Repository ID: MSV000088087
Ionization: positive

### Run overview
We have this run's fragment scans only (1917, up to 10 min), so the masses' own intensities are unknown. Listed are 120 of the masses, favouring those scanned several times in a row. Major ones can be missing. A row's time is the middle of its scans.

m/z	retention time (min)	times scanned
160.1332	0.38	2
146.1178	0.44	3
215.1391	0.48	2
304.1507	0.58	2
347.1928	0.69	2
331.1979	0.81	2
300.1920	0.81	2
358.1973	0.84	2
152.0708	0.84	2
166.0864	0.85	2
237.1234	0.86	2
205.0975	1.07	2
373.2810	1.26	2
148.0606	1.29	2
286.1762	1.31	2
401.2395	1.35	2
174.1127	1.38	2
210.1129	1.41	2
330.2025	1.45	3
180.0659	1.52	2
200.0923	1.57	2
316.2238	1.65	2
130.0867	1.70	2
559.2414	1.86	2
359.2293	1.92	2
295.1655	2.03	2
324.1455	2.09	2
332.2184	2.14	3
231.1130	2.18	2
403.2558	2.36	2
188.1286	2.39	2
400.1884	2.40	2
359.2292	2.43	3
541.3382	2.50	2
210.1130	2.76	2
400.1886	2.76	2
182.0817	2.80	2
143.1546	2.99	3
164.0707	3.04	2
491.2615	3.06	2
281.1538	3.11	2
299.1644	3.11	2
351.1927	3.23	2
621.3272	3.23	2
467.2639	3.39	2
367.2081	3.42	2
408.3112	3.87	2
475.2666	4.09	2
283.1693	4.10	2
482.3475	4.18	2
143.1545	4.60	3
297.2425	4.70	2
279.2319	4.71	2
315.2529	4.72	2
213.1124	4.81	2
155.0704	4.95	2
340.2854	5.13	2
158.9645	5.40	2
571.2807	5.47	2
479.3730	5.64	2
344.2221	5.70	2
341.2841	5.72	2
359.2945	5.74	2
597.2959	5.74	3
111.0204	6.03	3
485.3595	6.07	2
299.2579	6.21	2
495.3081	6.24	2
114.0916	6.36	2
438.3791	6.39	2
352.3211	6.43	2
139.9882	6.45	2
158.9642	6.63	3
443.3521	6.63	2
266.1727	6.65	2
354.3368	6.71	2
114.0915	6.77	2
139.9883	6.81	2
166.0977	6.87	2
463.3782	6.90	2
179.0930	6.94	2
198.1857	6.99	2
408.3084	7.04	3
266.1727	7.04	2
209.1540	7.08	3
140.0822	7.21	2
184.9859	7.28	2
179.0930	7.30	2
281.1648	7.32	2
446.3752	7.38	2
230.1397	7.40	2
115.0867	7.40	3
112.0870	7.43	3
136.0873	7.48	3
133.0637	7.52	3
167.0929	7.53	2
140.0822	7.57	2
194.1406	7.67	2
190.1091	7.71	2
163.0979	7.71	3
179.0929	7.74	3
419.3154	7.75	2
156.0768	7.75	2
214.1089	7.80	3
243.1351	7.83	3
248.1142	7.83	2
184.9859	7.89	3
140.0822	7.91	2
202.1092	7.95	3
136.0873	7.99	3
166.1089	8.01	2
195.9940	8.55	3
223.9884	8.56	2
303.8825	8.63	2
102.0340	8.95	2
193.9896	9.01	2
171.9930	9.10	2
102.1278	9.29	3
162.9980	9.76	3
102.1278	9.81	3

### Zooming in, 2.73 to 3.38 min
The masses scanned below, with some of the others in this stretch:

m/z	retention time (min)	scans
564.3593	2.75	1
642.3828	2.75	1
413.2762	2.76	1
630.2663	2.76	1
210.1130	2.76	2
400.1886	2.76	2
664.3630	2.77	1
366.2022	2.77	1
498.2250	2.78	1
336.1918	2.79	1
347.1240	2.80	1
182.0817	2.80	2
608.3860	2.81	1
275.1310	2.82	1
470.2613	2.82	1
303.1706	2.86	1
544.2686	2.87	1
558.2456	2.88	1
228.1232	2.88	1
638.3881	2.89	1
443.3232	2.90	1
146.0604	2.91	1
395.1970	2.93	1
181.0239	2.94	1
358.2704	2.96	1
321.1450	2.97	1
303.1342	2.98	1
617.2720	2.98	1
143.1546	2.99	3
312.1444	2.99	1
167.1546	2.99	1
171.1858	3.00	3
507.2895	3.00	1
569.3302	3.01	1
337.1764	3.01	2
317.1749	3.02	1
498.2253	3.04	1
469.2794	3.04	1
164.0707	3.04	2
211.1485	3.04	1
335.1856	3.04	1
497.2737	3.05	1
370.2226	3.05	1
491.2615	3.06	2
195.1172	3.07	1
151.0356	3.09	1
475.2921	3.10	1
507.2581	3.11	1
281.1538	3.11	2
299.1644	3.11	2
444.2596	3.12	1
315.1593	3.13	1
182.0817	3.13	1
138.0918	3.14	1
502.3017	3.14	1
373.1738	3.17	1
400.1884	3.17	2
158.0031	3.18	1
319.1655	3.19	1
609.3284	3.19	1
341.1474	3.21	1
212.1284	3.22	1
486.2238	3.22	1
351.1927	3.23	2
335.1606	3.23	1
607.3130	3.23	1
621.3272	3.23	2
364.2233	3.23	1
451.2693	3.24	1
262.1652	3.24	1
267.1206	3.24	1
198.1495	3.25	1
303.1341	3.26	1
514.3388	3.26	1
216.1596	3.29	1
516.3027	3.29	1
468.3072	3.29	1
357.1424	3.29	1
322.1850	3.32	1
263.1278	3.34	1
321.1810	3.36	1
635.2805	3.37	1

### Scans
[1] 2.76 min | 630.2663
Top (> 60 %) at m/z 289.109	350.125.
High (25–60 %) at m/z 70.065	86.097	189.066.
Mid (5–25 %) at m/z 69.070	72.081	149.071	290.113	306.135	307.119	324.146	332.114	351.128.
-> Low-mass fragments fit 86.097 C5H12N+, 72.081 C4H10N+, 70.065 C4H8N+, 69.070 C5H9+. Formula: undetermined. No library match.

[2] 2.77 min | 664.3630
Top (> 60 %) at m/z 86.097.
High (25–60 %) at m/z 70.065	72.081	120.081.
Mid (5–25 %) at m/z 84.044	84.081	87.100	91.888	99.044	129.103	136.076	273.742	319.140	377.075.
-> Ion C29H51N7NaO9+, likely [M+Na]+ of C29H51N7O9; structure open. Another ion of the same compound would help confirm this. Confidence 0.89.
Fragment ions:
- 70.065 C4H8N+
- 72.081 C4H10N+
- 84.044 C4H6NO+
- 84.081 C5H10N+
- 86.097 C5H12N+
- 99.044 C5H7O2+
- 120.081 C8H10N+
- 129.103 C6H13N2O+
- 136.076 C8H10NO+

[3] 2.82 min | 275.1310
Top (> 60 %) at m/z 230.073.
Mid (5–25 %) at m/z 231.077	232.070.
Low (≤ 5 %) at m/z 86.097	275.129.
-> [M+H]+ of C16H19ClN2, probably chlorpheniramine, CN(C)CCC(c1ccc(Cl)cc1)c1ccccn1. Confidence 0.83.
Possible structures for C16H19ClN2 [M+H]+ (probability):
- chlorpheniramine, CN(C)CCC(c1ccc(Cl)cc1)c1ccccn1, p=0.83
- not listed, p=0.17
Fragment ions:
- 230.073 C14H13ClN+
- 275.129 C16H20ClN2+ precursor

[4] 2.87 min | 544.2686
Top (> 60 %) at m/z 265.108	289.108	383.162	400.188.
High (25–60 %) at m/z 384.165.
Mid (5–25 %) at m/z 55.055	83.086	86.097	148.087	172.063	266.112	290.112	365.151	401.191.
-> Low-mass fragments fit 148.087 C8H10N3+, 86.097 C5H12N+, 83.086 C6H11+, 55.055 C4H7+. Formula: undetermined. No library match.

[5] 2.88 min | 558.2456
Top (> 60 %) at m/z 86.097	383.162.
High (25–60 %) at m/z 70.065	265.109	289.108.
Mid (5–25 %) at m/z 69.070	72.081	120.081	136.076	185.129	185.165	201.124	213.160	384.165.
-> Low-mass fragments fit 136.076 C8H10NO+, 120.081 C8H10N+, 86.097 C5H12N+, 72.081 C4H10N+, 70.065 C4H8N+, 69.070 C5H9+. Formula: undetermined. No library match.

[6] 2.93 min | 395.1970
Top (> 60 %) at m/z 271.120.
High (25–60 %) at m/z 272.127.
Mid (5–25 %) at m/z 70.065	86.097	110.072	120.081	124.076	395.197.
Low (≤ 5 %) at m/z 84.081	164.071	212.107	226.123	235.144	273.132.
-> Tentative composition C23H27N2O4+. This scan alone may not settle the call. Confidence 0.80.
Fragment ions:
- 70.065 C4H8N+
- 86.097 C5H12N+
- 120.081 C8H10N+
- 124.076 C7H10NO+
- 212.107 C14H14NO+
- 226.123 C15H16NO+
- 271.120 C16H17NO3+•
- 395.197 C23H27N2O4+ precursor

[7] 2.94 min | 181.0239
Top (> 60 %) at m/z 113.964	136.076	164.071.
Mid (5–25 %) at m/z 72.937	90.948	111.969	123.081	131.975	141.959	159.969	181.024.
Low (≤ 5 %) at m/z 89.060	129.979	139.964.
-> Reads as inorganic or metal-containing ion. Confidence 0.80.

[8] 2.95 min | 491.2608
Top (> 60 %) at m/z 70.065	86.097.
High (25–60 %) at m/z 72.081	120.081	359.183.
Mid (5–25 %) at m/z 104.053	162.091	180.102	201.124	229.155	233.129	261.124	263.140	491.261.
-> Low-mass fragments fit 120.081 C8H10N+, 86.097 C5H12N+, 72.081 C4H10N+, 70.065 C4H8N+. Formula candidates: C23H43N2O5S2+, score 0.14. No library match.

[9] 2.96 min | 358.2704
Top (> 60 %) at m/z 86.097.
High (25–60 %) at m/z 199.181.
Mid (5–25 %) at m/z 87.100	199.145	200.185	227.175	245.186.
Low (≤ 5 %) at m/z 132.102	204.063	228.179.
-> Ion C18H36N3O4+, likely [M+H]+ of C18H35N3O4; structure open. Confidence 0.99.
Possible structures for C18H35N3O4 [M+H]+ (probability):
- Leu-leu-leu, CC(C)CC(N)C(=O)NC(CC(C)C)C(=O)NC(CC(C)C)C(=O)O, p=0.15
- Ile-Ile-Ile, CCC(C)C(N)C(=O)NC(C(=O)NC(C(=O)O)C(C)CC)C(C)CC, p=0.04
- not listed, p=0.81
Fragment ions:
- 86.097 C5H12N+
- 199.145 C10H19N2O2+
- 199.181 C11H23N2O+
- 227.175 C12H23N2O2+
- 245.186 C12H25N2O3+

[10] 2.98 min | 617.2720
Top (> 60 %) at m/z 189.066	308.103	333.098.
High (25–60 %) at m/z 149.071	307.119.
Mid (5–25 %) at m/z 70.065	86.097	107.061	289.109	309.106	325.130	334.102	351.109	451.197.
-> Low-mass fragments fit 107.061 C6H7N2+, 86.097 C5H12N+, 70.065 C4H8N+. Formula: undetermined. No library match.

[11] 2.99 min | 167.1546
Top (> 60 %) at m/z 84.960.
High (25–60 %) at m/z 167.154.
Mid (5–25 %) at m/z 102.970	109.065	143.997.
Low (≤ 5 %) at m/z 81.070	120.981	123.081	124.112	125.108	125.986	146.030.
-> Tentative composition C10H19N2+. The call may need more than this one scan. Some main peaks are unassigned, so the spectrum may be mixed.

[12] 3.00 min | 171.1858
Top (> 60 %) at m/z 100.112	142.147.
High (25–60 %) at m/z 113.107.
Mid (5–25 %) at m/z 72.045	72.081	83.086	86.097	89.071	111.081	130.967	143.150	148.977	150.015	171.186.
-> Ion C10H23N2+, likely [M+H]+ of C10H22N2; structure open. Confidence 0.87.
Possible structures for C10H22N2 [M+H]+ (probability):
- N,N,N',N'-tetraethylethene-1,2-diamine, CCN(C=CN(CC)CC)CC, p=0.15
- not listed, p=0.85
Fragment ions:
- 72.081 C4H10N+
- 83.086 C6H11+
- 86.097 C5H12N+
- 100.112 C6H14N+
- 113.107 C6H13N2+
- 171.186 C10H23N2+ precursor

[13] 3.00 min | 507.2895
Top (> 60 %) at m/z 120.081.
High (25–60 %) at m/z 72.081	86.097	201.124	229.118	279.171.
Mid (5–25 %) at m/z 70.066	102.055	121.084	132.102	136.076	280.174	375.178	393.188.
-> Low-mass fragments fit 136.076 C8H10NO+, 132.102 C6H14NO2+, 120.081 C8H10N+, 102.055 C4H8NO2+, 86.097 C5H12N+, 72.081 C4H10N+, 70.066 C4H8N+. Formula candidates: C27H43N2O5S+, score 0.18. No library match.

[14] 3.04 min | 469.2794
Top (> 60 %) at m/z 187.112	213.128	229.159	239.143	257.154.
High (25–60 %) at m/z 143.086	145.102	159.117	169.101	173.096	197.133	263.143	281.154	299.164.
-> Low-mass fragments fit 169.101 C13H13+, 159.117 C12H15+, 145.102 C11H13+, 143.086 C11H11+. Formula: undetermined. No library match.

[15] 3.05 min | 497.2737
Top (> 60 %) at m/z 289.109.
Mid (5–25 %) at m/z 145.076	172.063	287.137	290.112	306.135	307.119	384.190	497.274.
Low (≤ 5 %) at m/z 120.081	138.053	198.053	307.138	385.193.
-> Ion C25H38N4NaO5+, likely [M+Na]+ of C25H38N4O5; structure open. This scan alone may not settle the call. Confidence 0.92.
Possible structures for C25H38N4O5 [M+Na]+ (probability):
- CCC(C)C(NC(=O)C1CCCN1C(=O)C(Cc1ccccc1)NC(=O)C(N)C(C)C)C(=O)O (in silico), p=0.06
- CC(C)CC(NC(=O)C1CCCN1C(=O)C(Cc1ccccc1)NC(=O)C(N)C(C)C)C(=O)O (in silico), p=0.05
- not listed, p=0.89
Fragment ions:
- 138.053 C5H9NNaO2+
- 145.076 C9H9N2+
- 172.063 C10H8N2O+•
- 287.137 C14H20N2NaO3+
- 306.135 C17H19N2NaO2+•
- 307.119 C17H18NNaO3+•
- 384.190 C19H27N3NaO4+
- 497.274 C25H38N4NaO5+ precursor

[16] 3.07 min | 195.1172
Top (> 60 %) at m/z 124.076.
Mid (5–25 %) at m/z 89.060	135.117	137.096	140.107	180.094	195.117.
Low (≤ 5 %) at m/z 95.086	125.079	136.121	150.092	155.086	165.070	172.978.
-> Low-mass fragments fit 89.060 C4H9O2+. Formula: undetermined. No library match.

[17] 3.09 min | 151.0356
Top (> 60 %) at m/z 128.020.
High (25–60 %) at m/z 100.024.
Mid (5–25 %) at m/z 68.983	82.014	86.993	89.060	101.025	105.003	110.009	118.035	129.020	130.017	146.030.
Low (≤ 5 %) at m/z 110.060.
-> Likely magnesium adduct ion: MgC5H7N2O2+. Confidence 0.79.

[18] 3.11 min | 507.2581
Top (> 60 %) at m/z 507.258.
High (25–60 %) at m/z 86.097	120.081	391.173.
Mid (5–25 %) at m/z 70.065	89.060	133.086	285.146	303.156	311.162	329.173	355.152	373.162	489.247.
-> Low-mass fragments fit 133.086 C6H13O3+, 120.081 C8H10N+, 89.060 C4H9O2+, 86.097 C5H12N+, 70.065 C4H8N+. Formula: undetermined. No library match.

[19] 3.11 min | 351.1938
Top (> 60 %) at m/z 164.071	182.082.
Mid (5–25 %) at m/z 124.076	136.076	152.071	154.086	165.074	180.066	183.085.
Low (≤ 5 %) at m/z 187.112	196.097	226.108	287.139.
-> Low-mass fragments fit 136.076 C8H10NO+, 124.076 C7H10NO+. Formula: undetermined. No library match.

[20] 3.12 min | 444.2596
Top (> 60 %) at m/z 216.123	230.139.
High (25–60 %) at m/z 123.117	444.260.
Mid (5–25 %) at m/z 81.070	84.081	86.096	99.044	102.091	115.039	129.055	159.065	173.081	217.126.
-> Tentative composition C22H38NO8+. Confidence 0.69.
Possible structures for C22H37NO8 [M+H]+ (probability):
- CCOC(=O)CCC(=O)OCCN1C(C)(C)CC(OC(=O)CCC(=O)OC)CC1(C)C (in silico), p=0.12
- not listed, p=0.88
Fragment ions:
- 81.070 C6H9+
- 84.081 C5H10N+
- 86.096 C5H12N+
- 99.044 C5H7O2+
- 102.091 C5H12NO+
- 115.039 C5H7O3+
- 123.117 C9H15+
- 129.055 C6H9O3+
- 159.065 C7H11O4+
- 173.081 C8H13O4+
- 216.123 C10H18NO4+
- 230.139 C11H20NO4+
- 444.260 C22H38NO8+ precursor

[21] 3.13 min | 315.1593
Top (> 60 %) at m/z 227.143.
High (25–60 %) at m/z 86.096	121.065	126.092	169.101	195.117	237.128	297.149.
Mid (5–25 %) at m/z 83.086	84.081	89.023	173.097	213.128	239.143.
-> Precursor loses H2O to 297.149, C6H10O4 to 169.101. Low-mass fragments fit 169.101 C13H13+, 126.092 C7H12NO+, 121.065 C8H9O+, 89.023 C3H5O3+, 86.096 C5H12N+, 84.081 C5H10N+, 83.086 C6H11+. Formula: undetermined. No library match.

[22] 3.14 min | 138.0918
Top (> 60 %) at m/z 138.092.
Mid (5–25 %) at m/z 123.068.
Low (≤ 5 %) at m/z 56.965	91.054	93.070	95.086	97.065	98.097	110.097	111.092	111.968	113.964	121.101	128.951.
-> Tentative composition C8H12NO+. This scan alone may not settle the call.

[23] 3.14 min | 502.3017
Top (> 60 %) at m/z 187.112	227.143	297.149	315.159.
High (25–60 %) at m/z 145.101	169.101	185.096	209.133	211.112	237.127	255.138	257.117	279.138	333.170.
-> Ion C25H44NO9+, likely [M+NH4]+ of C25H40O9; structure open. Confidence 0.95.
Fragment ions:
- 145.101 C11H13+
- 169.101 C13H13+
- 185.096 C13H13O+
- 187.112 C13H15O+
- 209.133 C16H17+
- 211.112 C15H15O+
- 227.143 C16H19O+
- 237.127 C17H17O+
- 255.138 C17H19O2+
- 257.117 C16H17O3+

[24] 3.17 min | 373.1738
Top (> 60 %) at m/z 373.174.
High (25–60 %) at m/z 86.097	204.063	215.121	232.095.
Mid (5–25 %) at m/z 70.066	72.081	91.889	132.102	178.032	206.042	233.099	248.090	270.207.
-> Tentative composition C18H26N2NaO5+. Confidence 0.55.
Fragment ions:
- 70.066 C4H8N+
- 72.081 C4H10N+
- 86.097 C5H12N+
- 132.102 C6H14NO2+
- 204.063 C9H11NNaO3+
- 206.042 C8H9NNaO4+
- 232.095 C11H15NNaO3+
- 248.090 C11H15NNaO4+
- 373.174 C18H26N2NaO5+ precursor

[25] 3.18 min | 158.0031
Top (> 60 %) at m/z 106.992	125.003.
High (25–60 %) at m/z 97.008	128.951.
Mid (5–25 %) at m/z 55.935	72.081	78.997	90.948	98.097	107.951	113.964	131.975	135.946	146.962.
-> Formula: undetermined. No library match.

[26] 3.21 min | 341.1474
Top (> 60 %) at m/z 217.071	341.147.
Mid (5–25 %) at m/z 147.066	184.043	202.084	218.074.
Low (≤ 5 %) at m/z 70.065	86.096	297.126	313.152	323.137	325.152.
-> Tentative composition C17H22N2NaO4+. This scan alone may not settle the call. Confidence 0.83.
Fragment ions:
- 86.096 C5H12N+
- 147.066 C6H11O4+
- 202.084 C10H13NNaO2+
- 217.071 C10H12NNaO3+•
- 313.152 C16H22N2NaO3+
- 341.147 C17H22N2NaO4+ precursor

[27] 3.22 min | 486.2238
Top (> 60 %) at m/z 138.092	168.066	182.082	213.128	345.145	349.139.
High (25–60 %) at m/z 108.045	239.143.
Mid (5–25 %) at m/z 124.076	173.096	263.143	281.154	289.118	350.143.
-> Formula candidates: C25H32N3O7+, score 0.51. If right, neutral C25H31N3O7, [M+H]+. Assuming C25H32N3O7+: peaks explained: 349.139 C17H21N2O6+, 345.145 C18H21N2O5+, 289.118 C15H17N2O4+, 281.154 C19H21O2+, 263.143 C19H19O+, 239.143 C17H19O+, 213.128 C15H17O+, 182.082 C9H12NO3+, 173.096 C12H13O+, 168.066 C8H10NO3+, 138.092 C8H12NO+, 124.076 C7H10NO+, 108.045 C6H6NO+. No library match.

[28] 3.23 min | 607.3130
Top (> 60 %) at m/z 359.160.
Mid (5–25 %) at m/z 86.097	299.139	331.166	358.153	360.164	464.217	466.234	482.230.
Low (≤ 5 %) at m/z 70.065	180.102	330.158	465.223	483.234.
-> Ion C33H43N4O7+, likely [M+H]+ of C33H42N4O7; structure open. Confidence 0.90. Class: Tetrapyrroles and derivatives.
Fragment ions:
- 86.097 C5H12N+
- 299.139 C17H19N2O3+
- 331.166 C18H23N2O4+
- 358.153 C19H22N2O5+•
- 359.160 C19H23N2O5+
- 466.234 C26H32N3O5+
- 482.230 C26H32N3O6+

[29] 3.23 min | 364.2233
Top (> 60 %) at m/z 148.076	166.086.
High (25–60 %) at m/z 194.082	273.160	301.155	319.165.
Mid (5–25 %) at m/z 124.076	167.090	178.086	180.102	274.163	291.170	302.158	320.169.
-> Precursor loses C2H7N to 319.165, C3H9NO2 to 273.160. Formula candidates: C19H30N3O4+, score 0.62. If right, neutral C19H29N3O4, [M+H]+. Assuming C19H30N3O4+: assigned product ions: 319.165 C17H23N2O4+, 301.155 C17H21N2O3+, 291.170 C16H23N2O3+, 273.160 C16H21N2O2+, 194.082 C10H12NO3+, 180.102 C10H14NO2+, 178.086 C10H12NO2+, 166.086 C9H12NO2+, 148.076 C9H10NO+, 124.076 C7H10NO+. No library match.

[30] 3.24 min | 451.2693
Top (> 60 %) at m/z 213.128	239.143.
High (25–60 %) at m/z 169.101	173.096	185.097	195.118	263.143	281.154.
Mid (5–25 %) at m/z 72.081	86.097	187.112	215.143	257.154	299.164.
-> Low-mass fragments fit 169.101 C13H13+, 86.097 C5H12N+, 72.081 C4H10N+. Formula: undetermined. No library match.

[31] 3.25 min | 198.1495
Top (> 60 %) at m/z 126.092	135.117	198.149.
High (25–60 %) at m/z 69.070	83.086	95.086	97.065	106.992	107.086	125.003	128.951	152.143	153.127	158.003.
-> Tentative composition C11H20NO2+. This scan alone may not settle the call. Confidence 0.71.
Fragment ions:
- 69.070 C5H9+
- 83.086 C6H11+
- 95.086 C7H11+
- 97.065 C6H9O+
- 107.086 C8H11+
- 126.092 C7H12NO+
- 135.117 C10H15+
- 152.143 C10H18N+
- 153.127 C10H17O+
- 198.149 C11H20NO2+ precursor

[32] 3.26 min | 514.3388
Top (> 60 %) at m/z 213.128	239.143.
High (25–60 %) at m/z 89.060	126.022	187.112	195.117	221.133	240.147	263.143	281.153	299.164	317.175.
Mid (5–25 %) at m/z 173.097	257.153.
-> Low-mass fragments fit 89.060 C4H9O2+. Formula: undetermined. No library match.

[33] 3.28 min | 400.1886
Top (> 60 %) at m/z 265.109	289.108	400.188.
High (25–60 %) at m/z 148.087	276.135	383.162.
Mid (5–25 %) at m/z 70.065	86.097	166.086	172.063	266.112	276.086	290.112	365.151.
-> Tentatively Cn1c(CNc2ccc(C(=N)N)cc2)nc2cc(C(=O)Nc3ccccn3)ccc21 (C22H21N7O, [M+H]+). Confidence 0.53. Class: Benzimidazoles.
Possible structures (probability):
- Cn1c(CNc2ccc(C(=N)N)cc2)nc2cc(C(=O)Nc3ccccn3)ccc21 as [M+H]+, p=0.53
- Cn1c(CNc2ccc(C#N)cc2)nc2cc(C(=O)Nc3ccccn3)ccc21 as [M+NH4]+, p=0.11
- not listed, p=0.36
Fragment ions:
- 70.065 C4H8N+
- 86.097 C5H12N+
- 148.087 C8H10N3+
- 172.063 C10H8N2O+•
- 265.109 C15H13N4O+
- 289.108 C17H13N4O+
- 365.151 C22H17N6+
- 383.162 C22H19N6O+
- 400.188 C22H22N7O+ precursor

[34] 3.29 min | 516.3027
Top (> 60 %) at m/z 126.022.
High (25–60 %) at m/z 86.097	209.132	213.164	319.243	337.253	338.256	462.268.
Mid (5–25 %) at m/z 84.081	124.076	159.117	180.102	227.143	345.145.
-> Low-mass fragments fit 159.117 C12H15+, 124.076 C7H10NO+, 86.097 C5H12N+, 84.081 C5H10N+. Formula: undetermined. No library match.

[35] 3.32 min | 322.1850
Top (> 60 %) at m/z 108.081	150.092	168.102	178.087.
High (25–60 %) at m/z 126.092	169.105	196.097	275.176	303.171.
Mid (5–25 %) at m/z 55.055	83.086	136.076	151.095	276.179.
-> Low-mass fragments fit 168.102 C9H14NO2+, 150.092 C9H12NO+, 136.076 C8H10NO+, 126.092 C7H12NO+, 108.081 C7H10N+, 83.086 C6H11+, 55.055 C4H7+. Formula: undetermined. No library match.

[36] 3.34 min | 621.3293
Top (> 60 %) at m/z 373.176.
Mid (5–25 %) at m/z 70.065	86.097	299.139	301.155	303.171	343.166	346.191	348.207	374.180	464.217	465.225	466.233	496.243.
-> Tentative composition C34H45N4O7+. Confidence 0.74.
Fragment ions:
- 70.065 C4H8N+
- 86.097 C5H12N+
- 299.139 C17H19N2O3+
- 301.155 C17H21N2O3+
- 303.171 C17H23N2O3+
- 343.166 C19H23N2O4+
- 346.191 C22H24N3O+
- 348.207 C22H26N3O+
- 373.176 C20H25N2O5+
- 464.217 C26H30N3O5+
- 465.225 C26H31N3O5+•

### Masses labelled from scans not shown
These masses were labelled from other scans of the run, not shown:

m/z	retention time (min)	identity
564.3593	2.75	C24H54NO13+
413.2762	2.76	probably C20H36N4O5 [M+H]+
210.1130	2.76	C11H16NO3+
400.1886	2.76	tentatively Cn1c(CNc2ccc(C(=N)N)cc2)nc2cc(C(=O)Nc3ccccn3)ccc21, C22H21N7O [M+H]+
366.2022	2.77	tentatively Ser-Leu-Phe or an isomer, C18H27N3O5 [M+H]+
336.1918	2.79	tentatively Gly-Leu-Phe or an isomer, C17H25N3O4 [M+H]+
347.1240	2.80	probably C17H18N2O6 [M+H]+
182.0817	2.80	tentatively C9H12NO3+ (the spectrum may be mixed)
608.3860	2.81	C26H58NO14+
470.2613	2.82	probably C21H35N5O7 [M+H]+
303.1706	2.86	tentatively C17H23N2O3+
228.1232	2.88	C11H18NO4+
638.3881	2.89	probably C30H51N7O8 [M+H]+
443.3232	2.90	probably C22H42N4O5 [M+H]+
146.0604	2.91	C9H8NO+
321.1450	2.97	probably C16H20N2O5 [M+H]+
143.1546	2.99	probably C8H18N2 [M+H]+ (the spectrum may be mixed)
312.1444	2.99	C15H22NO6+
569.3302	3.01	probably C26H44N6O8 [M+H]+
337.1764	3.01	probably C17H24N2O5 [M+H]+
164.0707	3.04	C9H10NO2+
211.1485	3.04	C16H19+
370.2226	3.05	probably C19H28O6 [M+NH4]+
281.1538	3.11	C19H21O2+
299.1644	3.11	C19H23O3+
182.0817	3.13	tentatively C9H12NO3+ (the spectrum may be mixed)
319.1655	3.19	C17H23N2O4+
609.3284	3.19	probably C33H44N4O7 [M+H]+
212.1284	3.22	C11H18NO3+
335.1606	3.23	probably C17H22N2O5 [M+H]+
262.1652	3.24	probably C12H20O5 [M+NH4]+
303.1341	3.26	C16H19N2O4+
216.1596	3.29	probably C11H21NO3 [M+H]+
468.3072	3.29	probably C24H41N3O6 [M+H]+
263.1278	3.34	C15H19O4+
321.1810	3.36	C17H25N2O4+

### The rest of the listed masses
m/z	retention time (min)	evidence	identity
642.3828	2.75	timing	probably [M+H]+ of the molecule that gives 664.3630 (C29H51N7O9)
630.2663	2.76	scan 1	no label
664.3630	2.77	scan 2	probably C29H51N7O9 [M+Na]+
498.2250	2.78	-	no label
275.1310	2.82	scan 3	likely chlorpheniramine, C16H19ClN2 [M+H]+
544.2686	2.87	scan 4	no label
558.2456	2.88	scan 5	no label
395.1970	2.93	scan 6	tentatively C23H27N2O4+
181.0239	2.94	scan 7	probably an inorganic or metal-containing ion
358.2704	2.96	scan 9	probably C18H35N3O4 [M+H]+
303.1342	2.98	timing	probably [M+H-H2O]+ of the molecule that gives 321.1450 (C16H20N2O5)
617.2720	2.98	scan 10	no label
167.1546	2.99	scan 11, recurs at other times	tentatively C10H19N2+ (the spectrum may be mixed) (perhaps background, or a peak's tail)
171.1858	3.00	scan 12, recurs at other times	probably C10H22N2 [M+H]+ (perhaps background, or a peak's tail)
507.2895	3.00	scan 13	no label
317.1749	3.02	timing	probably [M+H-2H2O]+ of the molecule that gives 370.2226 (C19H28O6)
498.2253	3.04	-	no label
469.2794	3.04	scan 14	no label
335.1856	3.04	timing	probably [M+H-H2O]+ of the molecule that gives 370.2226 (C19H28O6)
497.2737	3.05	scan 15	probably C25H38N4O5 [M+Na]+
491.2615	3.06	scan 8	no label
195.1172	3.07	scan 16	no label
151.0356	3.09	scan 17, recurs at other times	probably a magnesium adduct ion (perhaps background, or a peak's tail)
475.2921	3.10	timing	probably [M+H]+ of the molecule that gives 497.2737 (C25H38N4O5)
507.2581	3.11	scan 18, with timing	probably [M+Na]+ of the molecule that gives 502.3017 (C25H40O9)
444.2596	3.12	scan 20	tentatively C22H38NO8+
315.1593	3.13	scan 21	no label
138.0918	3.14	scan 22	tentatively C8H12NO+
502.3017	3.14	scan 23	probably C25H40O9 [M+NH4]+
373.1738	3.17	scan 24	tentatively C18H26N2NaO5+
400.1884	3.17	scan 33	tentatively Cn1c(CNc2ccc(C(=N)N)cc2)nc2cc(C(=O)Nc3ccccn3)ccc21, C22H21N7O [M+H]+
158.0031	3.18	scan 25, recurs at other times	no label (perhaps background, or a peak's tail)
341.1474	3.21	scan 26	tentatively C17H22N2NaO4+
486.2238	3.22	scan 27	no label
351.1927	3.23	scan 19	no label
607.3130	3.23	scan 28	probably C33H42N4O7 [M+H]+
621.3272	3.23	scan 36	tentatively C34H45N4O7+
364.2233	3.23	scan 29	no label
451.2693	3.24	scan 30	no label
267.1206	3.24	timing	probably [M+Na]+ of the molecule that gives 262.1652 (C12H20O5)
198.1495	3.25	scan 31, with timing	probably [M+H-H2O]+ of the molecule that gives 216.1596 (C11H21NO3)
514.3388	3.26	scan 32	no label
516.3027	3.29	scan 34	no label
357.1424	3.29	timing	probably [M+Na]+ of the molecule that gives 335.1606 (C17H22N2O5)
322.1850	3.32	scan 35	no label
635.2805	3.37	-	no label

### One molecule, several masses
- At 2.77 min, 2 masses probably come from one molecule, C29H51N7O9: 664.3630 [M+Na]+ and 642.3828 [M+H]+.
- At 2.97 min, 2 masses probably come from one molecule, C16H20N2O5: 321.1450 [M+H]+ and 303.1342 [M+H-H2O]+.
- At 3.05 min, 2 masses probably come from one molecule, C25H38N4O5: 497.2737 [M+Na]+ and 475.2921 [M+H]+.
- At 3.05 min, 3 masses probably come from one molecule, C19H28O6: 370.2226 [M+NH4]+, 335.1856 [M+H-H2O]+ and 317.1749 [M+H-2H2O]+.
- At 3.14 min, 2 masses probably come from one molecule, C25H40O9: 502.3017 [M+NH4]+ and 507.2581 [M+Na]+.
- At 3.23 min, 2 masses probably come from one molecule, C17H22N2O5: 335.1606 [M+H]+ and 357.1424 [M+Na]+.
- At 3.24 min, 2 masses probably come from one molecule, C12H20O5: 262.1652 [M+NH4]+ and 267.1206 [M+Na]+.
- At 3.29 min, 2 masses probably come from one molecule, C11H21NO3: 216.1596 [M+H]+ and 198.1495 [M+H-H2O]+.